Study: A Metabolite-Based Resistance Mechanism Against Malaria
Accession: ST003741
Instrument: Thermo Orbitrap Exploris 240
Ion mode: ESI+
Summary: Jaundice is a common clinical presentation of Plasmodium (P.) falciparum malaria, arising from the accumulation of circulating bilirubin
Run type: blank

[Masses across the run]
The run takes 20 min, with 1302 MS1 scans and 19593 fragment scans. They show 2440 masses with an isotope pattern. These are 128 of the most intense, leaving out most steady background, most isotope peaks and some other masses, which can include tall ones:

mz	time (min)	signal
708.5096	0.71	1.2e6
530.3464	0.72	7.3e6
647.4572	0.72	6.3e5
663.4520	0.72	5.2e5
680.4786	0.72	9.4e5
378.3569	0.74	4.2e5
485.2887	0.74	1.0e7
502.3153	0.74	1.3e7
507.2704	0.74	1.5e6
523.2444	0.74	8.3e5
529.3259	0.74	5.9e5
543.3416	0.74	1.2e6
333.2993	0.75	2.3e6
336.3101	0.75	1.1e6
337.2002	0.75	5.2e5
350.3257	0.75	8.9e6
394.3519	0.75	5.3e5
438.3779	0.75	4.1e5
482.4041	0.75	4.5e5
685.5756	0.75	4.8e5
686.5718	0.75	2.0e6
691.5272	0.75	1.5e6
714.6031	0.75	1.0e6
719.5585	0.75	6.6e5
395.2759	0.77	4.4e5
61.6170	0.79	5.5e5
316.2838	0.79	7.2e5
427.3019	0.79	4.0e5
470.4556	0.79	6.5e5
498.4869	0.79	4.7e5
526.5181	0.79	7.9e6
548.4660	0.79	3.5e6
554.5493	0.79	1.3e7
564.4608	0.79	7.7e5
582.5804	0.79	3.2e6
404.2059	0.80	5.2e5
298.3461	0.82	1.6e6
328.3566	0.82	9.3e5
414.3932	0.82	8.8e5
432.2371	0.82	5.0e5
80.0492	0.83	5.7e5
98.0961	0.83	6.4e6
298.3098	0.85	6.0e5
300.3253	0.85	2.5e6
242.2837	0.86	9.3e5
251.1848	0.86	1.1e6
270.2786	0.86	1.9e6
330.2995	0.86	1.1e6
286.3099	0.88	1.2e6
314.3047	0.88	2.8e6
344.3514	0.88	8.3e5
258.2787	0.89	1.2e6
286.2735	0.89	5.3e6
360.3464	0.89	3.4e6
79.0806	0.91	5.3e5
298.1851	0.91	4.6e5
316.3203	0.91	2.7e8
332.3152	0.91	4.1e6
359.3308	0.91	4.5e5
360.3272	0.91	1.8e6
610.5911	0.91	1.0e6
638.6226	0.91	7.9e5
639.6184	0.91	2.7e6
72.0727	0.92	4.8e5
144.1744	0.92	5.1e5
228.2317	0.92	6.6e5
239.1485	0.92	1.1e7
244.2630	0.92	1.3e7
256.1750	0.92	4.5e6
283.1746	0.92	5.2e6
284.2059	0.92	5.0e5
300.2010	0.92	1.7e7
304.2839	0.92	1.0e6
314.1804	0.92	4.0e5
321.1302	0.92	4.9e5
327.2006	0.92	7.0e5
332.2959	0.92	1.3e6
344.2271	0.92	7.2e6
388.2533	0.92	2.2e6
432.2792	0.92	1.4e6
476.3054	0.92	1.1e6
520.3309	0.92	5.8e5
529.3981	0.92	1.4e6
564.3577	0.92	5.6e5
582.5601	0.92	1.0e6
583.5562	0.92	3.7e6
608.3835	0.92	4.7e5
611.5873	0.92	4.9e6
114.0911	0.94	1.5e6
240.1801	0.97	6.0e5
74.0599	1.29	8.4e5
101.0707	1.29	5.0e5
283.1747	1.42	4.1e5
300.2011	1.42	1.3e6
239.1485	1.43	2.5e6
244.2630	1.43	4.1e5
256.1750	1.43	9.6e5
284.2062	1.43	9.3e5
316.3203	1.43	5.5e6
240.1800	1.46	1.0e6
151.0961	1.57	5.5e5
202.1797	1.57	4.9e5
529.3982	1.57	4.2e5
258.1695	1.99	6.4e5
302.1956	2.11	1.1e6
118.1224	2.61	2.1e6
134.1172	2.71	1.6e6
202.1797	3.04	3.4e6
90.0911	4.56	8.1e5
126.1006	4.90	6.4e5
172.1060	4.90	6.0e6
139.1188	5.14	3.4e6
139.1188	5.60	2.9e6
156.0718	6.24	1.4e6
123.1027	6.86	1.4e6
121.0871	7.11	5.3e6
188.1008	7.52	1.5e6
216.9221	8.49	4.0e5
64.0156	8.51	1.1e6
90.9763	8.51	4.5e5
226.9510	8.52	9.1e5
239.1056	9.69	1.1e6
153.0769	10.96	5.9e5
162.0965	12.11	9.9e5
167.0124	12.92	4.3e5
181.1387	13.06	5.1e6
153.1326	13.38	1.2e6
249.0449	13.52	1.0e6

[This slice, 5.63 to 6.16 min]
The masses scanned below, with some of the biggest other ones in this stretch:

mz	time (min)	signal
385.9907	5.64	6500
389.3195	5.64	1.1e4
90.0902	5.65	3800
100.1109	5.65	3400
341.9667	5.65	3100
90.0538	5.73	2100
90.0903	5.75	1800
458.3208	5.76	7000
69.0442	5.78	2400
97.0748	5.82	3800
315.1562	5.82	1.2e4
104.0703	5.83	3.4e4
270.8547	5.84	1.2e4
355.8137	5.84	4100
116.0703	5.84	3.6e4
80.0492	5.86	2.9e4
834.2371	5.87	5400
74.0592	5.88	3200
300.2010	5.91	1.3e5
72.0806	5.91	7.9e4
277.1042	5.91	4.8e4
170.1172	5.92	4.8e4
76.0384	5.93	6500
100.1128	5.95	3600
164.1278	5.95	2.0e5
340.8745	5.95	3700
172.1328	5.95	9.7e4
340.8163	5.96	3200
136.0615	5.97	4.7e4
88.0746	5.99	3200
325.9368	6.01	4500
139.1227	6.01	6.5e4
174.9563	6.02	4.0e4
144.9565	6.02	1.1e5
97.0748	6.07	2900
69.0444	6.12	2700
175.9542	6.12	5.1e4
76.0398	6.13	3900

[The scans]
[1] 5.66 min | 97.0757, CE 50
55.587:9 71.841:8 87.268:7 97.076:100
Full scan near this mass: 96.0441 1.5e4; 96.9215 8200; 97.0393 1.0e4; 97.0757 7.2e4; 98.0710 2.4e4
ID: Composition C5H9N2+; not identified further. This scan alone may not settle the call.

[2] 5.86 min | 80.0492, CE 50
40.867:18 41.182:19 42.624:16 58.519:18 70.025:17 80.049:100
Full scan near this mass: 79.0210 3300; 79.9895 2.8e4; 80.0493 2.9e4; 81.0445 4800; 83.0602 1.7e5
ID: Tentative composition C5H6N+. May be an in-source fragment.

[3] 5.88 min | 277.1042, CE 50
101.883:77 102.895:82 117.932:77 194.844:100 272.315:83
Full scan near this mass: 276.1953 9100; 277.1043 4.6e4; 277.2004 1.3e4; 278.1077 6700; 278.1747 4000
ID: Composition C10H22KO6+; not identified further. Another ion of the same compound would help confirm this. Much of the strong signal is not assigned to this ion.

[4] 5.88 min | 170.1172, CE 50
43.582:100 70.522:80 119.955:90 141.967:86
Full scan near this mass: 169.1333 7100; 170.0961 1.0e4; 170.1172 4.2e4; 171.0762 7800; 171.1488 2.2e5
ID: Tentative composition C9H16NO2+. This scan alone may not settle the call. Much of the strong signal is not assigned to this ion.

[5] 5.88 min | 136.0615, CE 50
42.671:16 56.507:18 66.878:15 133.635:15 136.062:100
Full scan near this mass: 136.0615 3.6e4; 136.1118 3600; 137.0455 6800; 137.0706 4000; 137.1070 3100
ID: Composition C5H6N5+; not identified further. This scan alone may not settle the call.

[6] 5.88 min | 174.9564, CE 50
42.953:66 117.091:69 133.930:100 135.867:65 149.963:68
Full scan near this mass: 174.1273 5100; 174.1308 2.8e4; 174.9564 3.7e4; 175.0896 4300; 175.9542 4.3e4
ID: Reads as inorganic or metal-containing ion.

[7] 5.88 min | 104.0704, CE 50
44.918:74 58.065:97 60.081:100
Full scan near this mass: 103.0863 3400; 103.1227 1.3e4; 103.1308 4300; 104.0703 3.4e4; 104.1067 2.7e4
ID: Ion C4H10NO2+, likely [M+H]+ of C4H9NO2; structure open.
Fragment ions: 58.065: C3H8N+ | 60.081: C3H10N+
Structure candidates for C4H9NO2 [M+H]+, most likely first: N-Ethylglycine, CCNCC(=O)O (25%) | Dimethylglycine, CN(C)CC(=O)O (7%) | Methyl L-alaninate, COC(=O)C(C)N (6%) | none of these (62%)

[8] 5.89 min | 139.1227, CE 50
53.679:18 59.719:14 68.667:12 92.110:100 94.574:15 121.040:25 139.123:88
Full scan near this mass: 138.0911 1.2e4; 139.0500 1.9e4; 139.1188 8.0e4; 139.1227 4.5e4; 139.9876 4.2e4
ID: Composition C8H15N2+; not identified further. This scan alone may not settle the call. Much of the strong signal is not assigned to this ion. The spectrum may be mixed.

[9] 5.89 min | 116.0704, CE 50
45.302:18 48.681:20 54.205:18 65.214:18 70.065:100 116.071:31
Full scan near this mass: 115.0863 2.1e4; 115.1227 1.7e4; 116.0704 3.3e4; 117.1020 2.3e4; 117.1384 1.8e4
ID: Ion C5H10NO2+, likely [M+H]+ of C5H9NO2; structure open. This scan alone may not settle the call.
Fragment ions: 70.065: C4H8N+ | 116.071: precursor
Structure candidates for C5H9NO2 [M+H]+, most likely first: Proline, O=C(O)C1CCCN1 (33%) | none of these (67%)

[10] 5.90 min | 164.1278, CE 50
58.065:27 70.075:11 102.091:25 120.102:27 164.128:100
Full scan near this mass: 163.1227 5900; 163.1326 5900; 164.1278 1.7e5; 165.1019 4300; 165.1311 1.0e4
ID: Likely tris(2-hydroxyethyl)-methylazanium, C[N+](CCO)(CCO)CCO (C7H18NO3, [M]+).
Fragment ions: 58.065: C3H8N+ | 102.091: C5H12NO+ | 120.102: C5H14NO2+ | 164.128: precursor
Structure candidates for C7H18NO3 [M]+, most likely first: tris(2-hydroxyethyl)-methylazanium, C[N+](CCO)(CCO)CCO (73%) | none of these (27%)

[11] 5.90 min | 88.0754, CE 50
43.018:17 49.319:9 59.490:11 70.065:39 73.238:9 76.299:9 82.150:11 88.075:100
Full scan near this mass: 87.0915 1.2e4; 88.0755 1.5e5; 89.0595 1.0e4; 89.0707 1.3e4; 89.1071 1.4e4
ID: Composition C4H10NO+; not identified further. May be an in-source fragment.
Fragment ions: 43.018: C2H3O+ | 70.065: C4H8N+ | 88.075: precursor

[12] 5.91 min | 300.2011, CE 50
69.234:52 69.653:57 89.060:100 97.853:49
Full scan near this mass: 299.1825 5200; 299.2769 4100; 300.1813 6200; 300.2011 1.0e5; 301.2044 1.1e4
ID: Tentative composition C12H30NO7+. Another ion of the same compound would help confirm this. Much of the strong signal is not assigned to this ion.

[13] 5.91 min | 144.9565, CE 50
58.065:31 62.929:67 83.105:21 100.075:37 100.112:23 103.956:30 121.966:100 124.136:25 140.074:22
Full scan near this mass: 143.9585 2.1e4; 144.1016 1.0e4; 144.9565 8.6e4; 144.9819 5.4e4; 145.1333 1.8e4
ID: Reads as inorganic or metal-containing ion. The spectrum may be mixed.

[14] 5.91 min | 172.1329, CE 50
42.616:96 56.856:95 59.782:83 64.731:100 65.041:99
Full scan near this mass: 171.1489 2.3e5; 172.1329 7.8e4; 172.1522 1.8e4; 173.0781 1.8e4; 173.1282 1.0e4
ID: Composition C9H18NO2+; not identified further. This scan alone may not settle the call. Much of the strong signal is not assigned to this ion.

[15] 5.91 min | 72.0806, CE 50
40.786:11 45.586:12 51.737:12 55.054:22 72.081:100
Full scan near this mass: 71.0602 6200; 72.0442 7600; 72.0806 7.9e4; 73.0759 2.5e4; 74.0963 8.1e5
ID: Composition C4H10N+; not identified further. This scan alone may not settle the call.

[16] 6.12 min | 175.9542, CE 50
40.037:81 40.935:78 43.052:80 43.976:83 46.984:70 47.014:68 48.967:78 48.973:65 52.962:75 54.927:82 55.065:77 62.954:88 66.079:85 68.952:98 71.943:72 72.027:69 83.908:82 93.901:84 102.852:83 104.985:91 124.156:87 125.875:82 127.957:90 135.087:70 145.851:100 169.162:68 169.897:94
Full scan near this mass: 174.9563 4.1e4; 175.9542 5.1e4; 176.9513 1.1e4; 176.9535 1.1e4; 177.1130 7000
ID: Reads as inorganic or metal-containing ion.

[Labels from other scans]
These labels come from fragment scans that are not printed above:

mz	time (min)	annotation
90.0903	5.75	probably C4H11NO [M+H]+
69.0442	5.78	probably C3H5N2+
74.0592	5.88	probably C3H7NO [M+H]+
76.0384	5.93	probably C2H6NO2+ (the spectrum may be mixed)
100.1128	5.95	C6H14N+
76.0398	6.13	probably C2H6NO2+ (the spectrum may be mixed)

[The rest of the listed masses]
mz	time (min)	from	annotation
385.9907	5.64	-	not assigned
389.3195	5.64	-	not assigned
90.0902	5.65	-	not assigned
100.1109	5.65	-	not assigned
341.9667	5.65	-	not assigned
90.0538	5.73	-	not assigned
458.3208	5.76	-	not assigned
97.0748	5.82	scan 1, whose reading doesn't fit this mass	not assigned
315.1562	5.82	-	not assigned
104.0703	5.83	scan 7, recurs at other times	probably C4H9NO2 [M+H]+ (perhaps background, or a peak's tail)
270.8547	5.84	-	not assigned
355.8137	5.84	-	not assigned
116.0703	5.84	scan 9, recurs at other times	probably C5H9NO2 [M+H]+ (perhaps background, or a peak's tail)
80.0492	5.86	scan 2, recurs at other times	tentatively C5H6N+ (perhaps background, or a peak's tail)
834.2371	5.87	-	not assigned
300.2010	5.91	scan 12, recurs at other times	tentatively C12H30NO7+ (the spectrum may be mixed) (perhaps background, or a peak's tail)
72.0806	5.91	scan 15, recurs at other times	probably C4H10N+ (perhaps background, or a peak's tail)
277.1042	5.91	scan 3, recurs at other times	probably C10H22KO6+ (the spectrum may be mixed) (perhaps background, or a peak's tail)
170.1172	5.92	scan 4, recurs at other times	tentatively C9H16NO2+ (the spectrum may be mixed) (perhaps background, or a peak's tail)
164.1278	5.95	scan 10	likely tris(2-hydroxyethyl)-methylazanium, C7H18NO3 [M]+, usually a lab contaminant
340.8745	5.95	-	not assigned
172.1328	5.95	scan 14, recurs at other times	probably C9H18NO2+ (the spectrum may be mixed) (perhaps background, or a peak's tail)
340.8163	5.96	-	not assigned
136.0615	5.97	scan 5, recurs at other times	probably C5H6N5+ (perhaps background, or a peak's tail)
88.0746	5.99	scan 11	C4H10NO+
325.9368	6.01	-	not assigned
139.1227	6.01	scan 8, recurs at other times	probably C8H15N2+ (the spectrum may be mixed) (perhaps background, or a peak's tail)
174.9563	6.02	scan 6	probably an inorganic or metal-containing ion
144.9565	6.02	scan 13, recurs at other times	probably an inorganic or metal-containing ion (perhaps background, or a peak's tail)
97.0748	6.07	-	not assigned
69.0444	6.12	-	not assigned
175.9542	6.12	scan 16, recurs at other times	probably an inorganic or metal-containing ion (perhaps background, or a peak's tail)